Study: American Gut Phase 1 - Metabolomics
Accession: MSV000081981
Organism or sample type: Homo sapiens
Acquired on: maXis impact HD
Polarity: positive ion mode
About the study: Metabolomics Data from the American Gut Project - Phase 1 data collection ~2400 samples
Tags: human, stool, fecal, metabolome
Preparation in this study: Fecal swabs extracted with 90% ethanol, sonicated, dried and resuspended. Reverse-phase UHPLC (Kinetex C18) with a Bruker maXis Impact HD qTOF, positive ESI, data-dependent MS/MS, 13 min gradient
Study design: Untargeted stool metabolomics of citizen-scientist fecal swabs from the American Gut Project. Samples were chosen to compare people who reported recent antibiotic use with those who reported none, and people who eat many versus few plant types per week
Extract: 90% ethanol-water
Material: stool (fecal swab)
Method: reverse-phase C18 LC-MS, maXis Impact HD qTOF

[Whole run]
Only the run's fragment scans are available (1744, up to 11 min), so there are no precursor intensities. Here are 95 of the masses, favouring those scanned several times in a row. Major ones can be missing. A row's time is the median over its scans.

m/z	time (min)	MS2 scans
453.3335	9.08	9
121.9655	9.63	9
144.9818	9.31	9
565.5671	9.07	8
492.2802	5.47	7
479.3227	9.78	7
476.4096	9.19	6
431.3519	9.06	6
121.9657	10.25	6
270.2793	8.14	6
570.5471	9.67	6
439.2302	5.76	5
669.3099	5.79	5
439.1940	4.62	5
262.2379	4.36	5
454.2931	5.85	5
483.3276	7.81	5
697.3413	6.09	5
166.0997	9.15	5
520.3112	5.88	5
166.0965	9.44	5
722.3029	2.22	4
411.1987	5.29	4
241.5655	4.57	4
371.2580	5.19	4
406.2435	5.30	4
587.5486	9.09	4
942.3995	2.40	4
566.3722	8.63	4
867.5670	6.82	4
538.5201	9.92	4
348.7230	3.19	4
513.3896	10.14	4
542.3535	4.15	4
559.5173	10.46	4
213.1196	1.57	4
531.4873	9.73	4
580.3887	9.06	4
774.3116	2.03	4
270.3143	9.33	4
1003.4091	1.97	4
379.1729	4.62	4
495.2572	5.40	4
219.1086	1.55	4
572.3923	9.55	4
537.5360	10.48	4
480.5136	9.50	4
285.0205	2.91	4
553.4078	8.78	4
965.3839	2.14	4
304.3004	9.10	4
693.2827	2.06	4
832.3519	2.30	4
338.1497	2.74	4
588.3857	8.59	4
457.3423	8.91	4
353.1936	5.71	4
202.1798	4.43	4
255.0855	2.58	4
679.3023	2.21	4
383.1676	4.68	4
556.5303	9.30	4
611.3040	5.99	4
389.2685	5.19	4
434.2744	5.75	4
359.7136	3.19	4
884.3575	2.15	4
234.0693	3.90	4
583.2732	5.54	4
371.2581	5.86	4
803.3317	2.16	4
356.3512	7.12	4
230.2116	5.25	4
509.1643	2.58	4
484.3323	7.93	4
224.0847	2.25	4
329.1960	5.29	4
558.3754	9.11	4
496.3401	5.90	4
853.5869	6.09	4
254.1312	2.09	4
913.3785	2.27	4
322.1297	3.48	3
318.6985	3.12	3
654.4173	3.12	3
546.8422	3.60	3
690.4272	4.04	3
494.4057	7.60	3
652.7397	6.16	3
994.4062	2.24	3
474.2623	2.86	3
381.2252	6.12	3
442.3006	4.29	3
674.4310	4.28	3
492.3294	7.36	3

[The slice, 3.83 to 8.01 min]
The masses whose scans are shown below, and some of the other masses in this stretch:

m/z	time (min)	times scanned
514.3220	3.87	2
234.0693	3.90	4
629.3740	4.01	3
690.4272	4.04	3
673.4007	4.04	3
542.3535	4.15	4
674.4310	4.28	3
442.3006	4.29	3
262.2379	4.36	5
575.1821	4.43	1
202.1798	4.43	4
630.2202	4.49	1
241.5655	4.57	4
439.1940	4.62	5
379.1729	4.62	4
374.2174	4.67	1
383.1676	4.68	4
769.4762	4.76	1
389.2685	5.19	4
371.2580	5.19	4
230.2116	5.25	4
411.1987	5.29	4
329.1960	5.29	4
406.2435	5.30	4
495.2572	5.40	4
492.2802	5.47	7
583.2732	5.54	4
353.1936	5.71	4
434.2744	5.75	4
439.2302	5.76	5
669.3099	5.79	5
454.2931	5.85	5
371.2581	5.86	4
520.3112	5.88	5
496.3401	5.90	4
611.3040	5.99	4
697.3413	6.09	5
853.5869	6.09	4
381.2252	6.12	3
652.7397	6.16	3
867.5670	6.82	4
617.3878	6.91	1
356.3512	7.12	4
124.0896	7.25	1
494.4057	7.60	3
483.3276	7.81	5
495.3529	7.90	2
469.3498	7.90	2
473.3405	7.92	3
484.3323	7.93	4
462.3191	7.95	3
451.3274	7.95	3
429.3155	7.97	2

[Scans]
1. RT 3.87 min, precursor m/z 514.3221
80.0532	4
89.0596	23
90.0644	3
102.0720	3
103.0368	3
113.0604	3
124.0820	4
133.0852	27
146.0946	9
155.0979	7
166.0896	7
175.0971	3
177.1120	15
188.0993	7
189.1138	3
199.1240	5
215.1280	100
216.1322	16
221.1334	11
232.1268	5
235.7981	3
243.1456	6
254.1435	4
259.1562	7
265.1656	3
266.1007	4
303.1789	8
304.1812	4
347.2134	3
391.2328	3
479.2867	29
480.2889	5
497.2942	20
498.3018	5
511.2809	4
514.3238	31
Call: Likely formula C23H44O11 ([M+NH4]+, ion C23H48NO11+). Estimated probability 0.92.
Fragment ions:
m/z 514.3238 C23H48NO11+ (precursor)
m/z 497.2942 C23H45O11+ (NH3 lost)
m/z 479.2867 C23H43O10+ (H2O + NH3 lost)
m/z 215.1280 C11H19O4+
m/z 133.0852 C6H13O3+
m/z 89.0596 C4H9O2+
Possible structures for C23H44O11 [M+NH4]+ (probability):
O=C(O)CCCCCCCC(=O)OCCOCCOCCOCCOCCOCCOCCO (in silico), p=20%
not listed, p=80%

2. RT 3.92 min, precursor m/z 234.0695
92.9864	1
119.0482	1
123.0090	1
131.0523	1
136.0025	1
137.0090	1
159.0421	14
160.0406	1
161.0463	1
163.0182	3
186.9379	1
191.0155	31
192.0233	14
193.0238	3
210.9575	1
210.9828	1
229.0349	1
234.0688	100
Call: Losses from the precursor: C3H6 to 192.0233. Ranked ion formulas (unconfirmed): C11H12N3OS+ 0.91. The first would be C11H11N3OS as [M+H]+. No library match.

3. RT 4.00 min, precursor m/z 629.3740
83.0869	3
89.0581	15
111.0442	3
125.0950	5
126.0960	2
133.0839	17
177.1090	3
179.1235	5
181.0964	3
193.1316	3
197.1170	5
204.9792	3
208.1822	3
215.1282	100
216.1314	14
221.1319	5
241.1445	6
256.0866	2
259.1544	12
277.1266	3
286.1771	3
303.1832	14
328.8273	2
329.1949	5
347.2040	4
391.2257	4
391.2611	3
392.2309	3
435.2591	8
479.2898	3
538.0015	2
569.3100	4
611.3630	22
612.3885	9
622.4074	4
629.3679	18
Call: Likely formula C29H56O14 ([M+H]+, ion C29H57O14+). Estimated probability 0.95.
Fragment ions:
m/z 629.3679 C29H57O14+ (precursor)
m/z 611.3630 C29H55O13+ (H2O lost)
m/z 435.2591 C21H39O9+
m/z 329.1949 C17H29O6+
m/z 259.1544 C13H23O5+
m/z 221.1319 C17H17+
m/z 215.1282 C11H19O4+
m/z 197.1170 C11H17O3+
m/z 125.0950 C8H13O+
Possible structures for C29H56O14 [M+H]+ (probability):
O=C(O)CCCCCCCC(=O)OCCOCCOCCOCCOCCOCCOCCOCCOCCOCCO (in silico), p=20%
not listed, p=80%

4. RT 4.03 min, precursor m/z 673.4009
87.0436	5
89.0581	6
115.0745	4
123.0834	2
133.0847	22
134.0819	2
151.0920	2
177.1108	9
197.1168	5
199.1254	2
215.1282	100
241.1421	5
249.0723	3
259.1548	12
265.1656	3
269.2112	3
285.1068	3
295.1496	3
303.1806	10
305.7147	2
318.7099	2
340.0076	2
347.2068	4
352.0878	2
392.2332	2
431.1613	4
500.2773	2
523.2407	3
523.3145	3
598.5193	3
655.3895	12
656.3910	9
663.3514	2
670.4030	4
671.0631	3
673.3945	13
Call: Likely formula C31H60O15 ([M+H]+, ion C31H61O15+). Estimated probability 0.93.
Fragment ions:
m/z 673.3945 C31H61O15+ (precursor)
m/z 655.3895 C31H59O14+ (H2O lost)
m/z 347.2068 C17H31O7+
m/z 303.1806 C15H27O6+
m/z 259.1548 C13H23O5+
m/z 241.1421 C13H21O4+
m/z 215.1282 C11H19O4+
m/z 197.1168 C11H17O3+
m/z 133.0847 C6H13O3+
m/z 87.0436 C4H7O2+
Possible structures for C31H60O15 [M+H]+ (probability):
O=C(O)CCCCCCCC(=O)OCCOCCOCCOCCOCCOCCOCCOCCOCCOCCOCCO (in silico), p=22%
not listed, p=78%

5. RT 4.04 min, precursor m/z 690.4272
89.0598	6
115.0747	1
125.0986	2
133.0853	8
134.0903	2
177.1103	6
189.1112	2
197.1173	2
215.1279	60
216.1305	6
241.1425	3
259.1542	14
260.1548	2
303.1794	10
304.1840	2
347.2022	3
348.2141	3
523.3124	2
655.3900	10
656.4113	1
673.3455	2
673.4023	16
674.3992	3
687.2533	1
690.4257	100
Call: Comes out with scan 4, and together they fit one molecule, C31H60O15, as [M+H]+ there and [M+NH4]+ here. The ion is then C31H64NO15+.
Fragment ions:
m/z 690.4257 C31H64NO15+ (precursor)
m/z 673.4023 C31H61O15+ (NH3 lost)
m/z 655.3900 C31H59O14+ (H2O + NH3 lost)
m/z 303.1794 C15H27O6+
m/z 259.1542 C13H23O5+
m/z 241.1425 C13H21O4+
m/z 215.1279 C11H19O4+
m/z 133.0853 C6H13O3+
m/z 89.0598 C4H9O2+
Possible structures for C31H60O15 [M+NH4]+ (probability):
O=C(O)CCCCCCCC(=O)OCCOCCOCCOCCOCCOCCOCCOCCOCCOCCOCCO (in silico), p=19%
not listed, p=81%

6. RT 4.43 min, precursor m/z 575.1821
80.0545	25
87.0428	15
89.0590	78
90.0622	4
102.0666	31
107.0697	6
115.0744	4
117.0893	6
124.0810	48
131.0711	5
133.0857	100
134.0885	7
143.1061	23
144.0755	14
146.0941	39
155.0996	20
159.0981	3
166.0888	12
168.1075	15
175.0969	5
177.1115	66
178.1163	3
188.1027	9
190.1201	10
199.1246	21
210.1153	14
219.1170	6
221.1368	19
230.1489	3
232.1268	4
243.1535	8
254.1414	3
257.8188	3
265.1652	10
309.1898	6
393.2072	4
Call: By mass alone: 144.0755 C5H10N3O2+, 107.0697 C4H11O3+, 89.0590 C4H9O2+. Commonly read as 89.0590 (polyethylene glycol unit), though other structures fit. Formula: undetermined. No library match.

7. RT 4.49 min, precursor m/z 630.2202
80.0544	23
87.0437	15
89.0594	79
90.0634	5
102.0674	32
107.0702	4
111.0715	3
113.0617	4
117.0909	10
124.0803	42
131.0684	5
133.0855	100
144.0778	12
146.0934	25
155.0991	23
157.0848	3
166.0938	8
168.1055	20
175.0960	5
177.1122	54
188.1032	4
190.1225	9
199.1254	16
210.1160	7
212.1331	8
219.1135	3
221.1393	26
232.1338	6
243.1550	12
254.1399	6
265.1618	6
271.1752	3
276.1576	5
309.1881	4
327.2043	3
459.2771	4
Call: By mass alone: 89.0594 C4H9O2+, 87.0437 C4H7O2+. Commonly read as 89.0594 (polyethylene glycol unit), though other structures fit. Formula: undetermined. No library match.

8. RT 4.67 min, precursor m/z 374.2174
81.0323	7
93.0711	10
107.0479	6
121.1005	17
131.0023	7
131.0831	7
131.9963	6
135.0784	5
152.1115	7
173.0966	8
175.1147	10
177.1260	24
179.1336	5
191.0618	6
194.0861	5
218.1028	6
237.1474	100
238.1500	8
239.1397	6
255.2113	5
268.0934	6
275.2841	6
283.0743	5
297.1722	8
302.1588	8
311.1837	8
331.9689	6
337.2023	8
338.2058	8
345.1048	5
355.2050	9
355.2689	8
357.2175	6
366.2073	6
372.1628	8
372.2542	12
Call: Composition C18H32NO7+; not identified further. Estimated probability 0.93.
Fragment ions:
m/z 311.1837 C17H27O5+ (CH5NO2 lost)
m/z 302.1588 C14H24NO6+ (C4H8O lost)
m/z 237.1474 C14H21O3+
m/z 218.1028 C9H16NO5+
m/z 177.1260 C12H17O+
m/z 173.0966 C12H13O+
m/z 121.1005 C9H13+

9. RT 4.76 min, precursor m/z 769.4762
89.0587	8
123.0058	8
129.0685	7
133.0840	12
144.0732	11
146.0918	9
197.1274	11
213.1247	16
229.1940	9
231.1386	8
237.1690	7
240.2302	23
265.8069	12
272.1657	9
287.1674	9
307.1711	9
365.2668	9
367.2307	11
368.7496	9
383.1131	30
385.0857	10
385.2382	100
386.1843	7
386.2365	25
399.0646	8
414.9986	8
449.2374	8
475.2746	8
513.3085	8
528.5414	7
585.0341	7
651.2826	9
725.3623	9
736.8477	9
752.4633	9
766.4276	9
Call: By mass alone: 146.0918 C5H12N3O2+, 89.0587 C4H9O2+. Formula: undetermined. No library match.

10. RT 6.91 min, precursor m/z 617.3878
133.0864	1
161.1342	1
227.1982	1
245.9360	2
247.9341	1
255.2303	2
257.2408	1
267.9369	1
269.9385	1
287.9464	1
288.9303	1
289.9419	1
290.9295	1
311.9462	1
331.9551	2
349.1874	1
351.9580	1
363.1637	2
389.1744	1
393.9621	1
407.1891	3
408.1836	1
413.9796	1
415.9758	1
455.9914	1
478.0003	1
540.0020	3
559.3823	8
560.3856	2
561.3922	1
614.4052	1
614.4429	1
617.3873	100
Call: Likely formula C30H58O11 ([M+Na]+, ion C30H58NaO11+). Estimated probability 0.92.
Fragment ions:
m/z 617.3873 C30H58NaO11+ (precursor)
m/z 255.2303 C16H31O2+
m/z 133.0864 C6H13O3+
Possible structures for C30H58O11 [M+Na]+ (probability):
CCCCCCCCCCCCCC(=O)OCCOCCOCCOCCOCCOCCOCCOCC(=O)O (in silico), p=18%
not listed, p=82%

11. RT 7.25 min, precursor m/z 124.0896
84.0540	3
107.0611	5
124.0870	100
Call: Likely formula C6H9N3 ([M+H]+, ion C6H10N3+). Estimated probability 0.75.
Fragment ions:
m/z 124.0870 C6H10N3+ (precursor)
m/z 107.0611 C6H7N2+ (NH3 lost)

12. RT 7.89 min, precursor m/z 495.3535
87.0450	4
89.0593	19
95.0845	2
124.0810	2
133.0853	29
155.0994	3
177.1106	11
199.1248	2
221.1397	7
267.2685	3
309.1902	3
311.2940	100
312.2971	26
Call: Best ion formula, uncertain: C24H52N2O6P+. This scan alone may not settle the call. Estimated probability 0.74.
Fragment ions:
m/z 311.2940 C20H39O2+

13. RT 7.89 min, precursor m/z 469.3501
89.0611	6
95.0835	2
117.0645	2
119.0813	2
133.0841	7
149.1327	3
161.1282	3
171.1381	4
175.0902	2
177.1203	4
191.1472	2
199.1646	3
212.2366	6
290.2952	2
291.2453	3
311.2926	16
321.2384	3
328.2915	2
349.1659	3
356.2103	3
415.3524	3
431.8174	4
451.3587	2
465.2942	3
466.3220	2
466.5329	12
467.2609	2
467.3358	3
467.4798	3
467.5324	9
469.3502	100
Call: Best ion formula, uncertain: C27H49O6+. This scan alone may not settle the call.

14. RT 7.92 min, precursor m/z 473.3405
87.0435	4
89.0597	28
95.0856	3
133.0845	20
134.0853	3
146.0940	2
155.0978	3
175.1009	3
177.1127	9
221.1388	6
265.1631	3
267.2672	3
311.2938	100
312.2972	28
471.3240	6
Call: Tentatively Phylloquinone, CC(=CCC1=C(C)C(=O)c2ccccc2C1=O)CCCC(C)CCCC(C)CCCC(C)C or a related isomer (C31H46O2, [M+Na]+). This scan alone may not settle the call. Estimated probability 0.52.
Fragment ions:
m/z 311.2938 C20H39O2+

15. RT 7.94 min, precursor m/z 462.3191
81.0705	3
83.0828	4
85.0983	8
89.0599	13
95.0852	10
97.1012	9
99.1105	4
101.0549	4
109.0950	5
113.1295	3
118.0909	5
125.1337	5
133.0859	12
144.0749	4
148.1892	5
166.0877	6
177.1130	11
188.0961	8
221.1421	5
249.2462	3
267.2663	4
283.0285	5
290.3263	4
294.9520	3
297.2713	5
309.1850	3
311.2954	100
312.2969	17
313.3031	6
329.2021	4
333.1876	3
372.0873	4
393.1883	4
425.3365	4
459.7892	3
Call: Best ion formula, uncertain: C27H44NO5+. This scan alone may not settle the call. Estimated probability 0.81.
Fragment ions:
m/z 311.2954 C20H39O2+
m/z 97.1012 C7H13+
m/z 95.0852 C7H11+
Possible structures for C27H40O5 [M+NH4]+ (probability):
Nummularogenin, CC1CCC2(OC1)OC1CC3C4CCC5CC(O)C(=O)CC5(C)C4CC(=O)C3(C)C1C2C, p=7%
CC1CCC2(OC1)OC1CC3C4CCC5CC(O)CCC5(C)C4C(=O)C(=O)C3(C)C1C2C, p=6%
Kammogenin, CC1CCC2(OC1)OC1CC3C4CC=C5CC(O)C(O)CC5(C)C4CC(=O)C3(C)C1C2C, p=5%
CC1COC2(OC3CC4C5CCC6CC(O)CCC6(C)C5CC(=O)C4(C)C3C2C)C(=O)C1, p=3%
not listed, p=79%

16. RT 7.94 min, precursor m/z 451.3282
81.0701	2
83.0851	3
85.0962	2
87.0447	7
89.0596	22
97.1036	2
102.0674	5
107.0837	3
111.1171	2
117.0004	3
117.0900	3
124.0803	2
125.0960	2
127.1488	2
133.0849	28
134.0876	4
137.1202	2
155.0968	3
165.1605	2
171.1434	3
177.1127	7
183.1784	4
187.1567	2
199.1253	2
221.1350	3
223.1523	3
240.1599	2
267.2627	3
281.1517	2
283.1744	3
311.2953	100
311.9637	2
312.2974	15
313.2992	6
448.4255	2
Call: By mass alone: 89.0596 C4H9O2+, 87.0447 C4H7O2+. Commonly read as 89.0596 (polyethylene glycol unit), though other structures fit. Ranked ion formulas (unconfirmed): C23H47O8+ 0.34. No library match.

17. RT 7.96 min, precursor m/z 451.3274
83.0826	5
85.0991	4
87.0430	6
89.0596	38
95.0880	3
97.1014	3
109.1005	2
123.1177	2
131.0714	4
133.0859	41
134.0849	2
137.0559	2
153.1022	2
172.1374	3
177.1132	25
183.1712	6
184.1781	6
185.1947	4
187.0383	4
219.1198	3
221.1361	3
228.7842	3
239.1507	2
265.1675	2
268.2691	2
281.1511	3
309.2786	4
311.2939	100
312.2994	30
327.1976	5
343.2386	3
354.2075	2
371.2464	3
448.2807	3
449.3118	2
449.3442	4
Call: By mass alone: 133.0859 C6H13O3+, 89.0596 C4H9O2+, 87.0430 C4H7O2+. Commonly read as 133.0859 (polyethylene glycol unit), 89.0596 (polyethylene glycol unit), though other structures fit. Ranked ion formulas (unconfirmed): C23H47O8+ 0.38. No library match.

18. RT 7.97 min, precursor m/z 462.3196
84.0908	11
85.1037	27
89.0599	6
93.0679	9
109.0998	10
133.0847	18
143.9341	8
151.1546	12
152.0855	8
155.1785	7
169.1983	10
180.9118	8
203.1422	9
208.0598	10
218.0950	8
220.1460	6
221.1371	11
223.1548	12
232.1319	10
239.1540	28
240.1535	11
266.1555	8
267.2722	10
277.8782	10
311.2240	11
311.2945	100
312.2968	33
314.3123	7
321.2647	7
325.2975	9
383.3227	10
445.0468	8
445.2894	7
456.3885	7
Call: Best ion formula, uncertain: C27H44NO5+. This scan alone may not settle the call. Estimated probability 0.81.
Fragment ions:
m/z 321.2647 C17H37O5+
m/z 311.2945 C20H39O2+
m/z 311.2240 C21H29NO+•
m/z 232.1319 C14H18NO2+
m/z 223.1548 C10H23O5+
m/z 218.0950 C16H12N+
m/z 208.0598 C10H10NO4+
m/z 203.1422 C14H19O+
m/z 155.1785 C11H23+
Possible structures for C27H40O5 [M+NH4]+ (probability):
Nummularogenin, CC1CCC2(OC1)OC1CC3C4CCC5CC(O)C(=O)CC5(C)C4CC(=O)C3(C)C1C2C, p=7%
CC1CCC2(OC1)OC1CC3C4CCC5CC(O)CCC5(C)C4C(=O)C(=O)C3(C)C1C2C, p=6%
Kammogenin, CC1CCC2(OC1)OC1CC3C4CC=C5CC(O)C(O)CC5(C)C4CC(=O)C3(C)C1C2C, p=5%
CC1COC2(OC3CC4C5CCC6CC(O)CCC6(C)C5CC(=O)C4(C)C3C2C)C(=O)C1, p=3%
not listed, p=79%

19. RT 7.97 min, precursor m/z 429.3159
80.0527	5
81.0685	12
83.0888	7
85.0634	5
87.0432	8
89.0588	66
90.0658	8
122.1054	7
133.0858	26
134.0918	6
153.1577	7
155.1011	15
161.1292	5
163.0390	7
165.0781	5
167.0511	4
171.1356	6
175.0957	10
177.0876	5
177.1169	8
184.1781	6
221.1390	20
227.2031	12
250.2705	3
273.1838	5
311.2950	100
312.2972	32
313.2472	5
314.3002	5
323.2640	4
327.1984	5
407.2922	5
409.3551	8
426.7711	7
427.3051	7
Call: By mass alone: 133.0858 C6H13O3+, 89.0588 C4H9O2+, 87.0432 C4H7O2+. Commonly read as 133.0858 (polyethylene glycol unit), 89.0588 (polyethylene glycol unit), though other structures fit. Formula: undetermined. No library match.

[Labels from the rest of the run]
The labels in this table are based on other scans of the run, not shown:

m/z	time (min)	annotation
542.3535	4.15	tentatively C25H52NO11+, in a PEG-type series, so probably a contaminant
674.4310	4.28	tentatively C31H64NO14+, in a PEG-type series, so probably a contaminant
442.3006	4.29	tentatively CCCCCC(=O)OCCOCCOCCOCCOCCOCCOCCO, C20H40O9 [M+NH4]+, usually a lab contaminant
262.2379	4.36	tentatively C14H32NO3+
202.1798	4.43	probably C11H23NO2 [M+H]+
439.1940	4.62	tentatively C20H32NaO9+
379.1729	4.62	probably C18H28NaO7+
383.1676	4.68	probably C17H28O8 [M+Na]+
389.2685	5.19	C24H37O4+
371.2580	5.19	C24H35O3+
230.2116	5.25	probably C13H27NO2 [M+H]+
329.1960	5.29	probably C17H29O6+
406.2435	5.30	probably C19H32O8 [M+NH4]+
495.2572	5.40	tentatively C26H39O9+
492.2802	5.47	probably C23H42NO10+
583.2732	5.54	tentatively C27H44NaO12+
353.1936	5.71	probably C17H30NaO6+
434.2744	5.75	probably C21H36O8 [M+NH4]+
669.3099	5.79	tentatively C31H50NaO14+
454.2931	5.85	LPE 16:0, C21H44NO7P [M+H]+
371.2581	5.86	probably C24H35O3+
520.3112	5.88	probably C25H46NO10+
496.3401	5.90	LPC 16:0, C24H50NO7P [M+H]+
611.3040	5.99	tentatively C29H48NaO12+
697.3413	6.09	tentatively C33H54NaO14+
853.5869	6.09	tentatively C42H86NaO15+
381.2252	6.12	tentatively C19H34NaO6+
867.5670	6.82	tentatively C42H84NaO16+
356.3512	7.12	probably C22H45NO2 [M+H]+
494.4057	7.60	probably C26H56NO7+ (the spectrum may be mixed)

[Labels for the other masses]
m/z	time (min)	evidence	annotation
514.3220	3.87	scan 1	probably C23H44O11 [M+NH4]+
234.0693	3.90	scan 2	unassigned
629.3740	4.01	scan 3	probably C29H56O14 [M+H]+, in a PEG-type series, so probably a contaminant
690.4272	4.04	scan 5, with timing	probably [M+NH4]+ of the molecule that gives 673.4007 (C31H60O15), in a PEG-type series, so probably a contaminant
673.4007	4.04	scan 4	probably C31H60O15 [M+H]+, in a PEG-type series, so probably a contaminant
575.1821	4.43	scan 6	unassigned
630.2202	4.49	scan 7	unassigned
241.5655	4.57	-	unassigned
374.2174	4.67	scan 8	C18H32NO7+
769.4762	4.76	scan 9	unassigned
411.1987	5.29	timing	probably [M+Na]+ of the molecule that gives 406.2435 (C19H32O8)
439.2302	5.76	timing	probably [M+Na]+ of the molecule that gives 434.2744 (C21H36O8)
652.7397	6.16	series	probably an ethoxylated polymer, one of a series 44.026 Da apart in neutral mass
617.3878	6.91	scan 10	probably C30H58O11 [M+Na]+
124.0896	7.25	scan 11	probably C6H9N3 [M+H]+
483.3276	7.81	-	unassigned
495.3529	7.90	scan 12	tentatively C24H52N2O6P+
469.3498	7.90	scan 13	tentatively C27H49O6+
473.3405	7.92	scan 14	tentatively Phylloquinone or an isomer, C31H46O2 [M+Na]+
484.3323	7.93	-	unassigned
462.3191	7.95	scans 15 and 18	tentatively C27H44NO5+
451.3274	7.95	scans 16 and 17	unassigned
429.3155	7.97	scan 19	unassigned

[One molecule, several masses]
- At 4.04 min, 2 masses probably come from one molecule, C31H60O15, in a PEG-type series, so probably a contaminant: 673.4007 [M+H]+ and 690.4272 [M+NH4]+.
- At 5.30 min, 2 masses probably come from one molecule, C19H32O8: 406.2435 [M+NH4]+ and 411.1987 [M+Na]+.
- At 5.75 min, 2 masses probably come from one molecule, C21H36O8: 434.2744 [M+NH4]+ and 439.2302 [M+Na]+.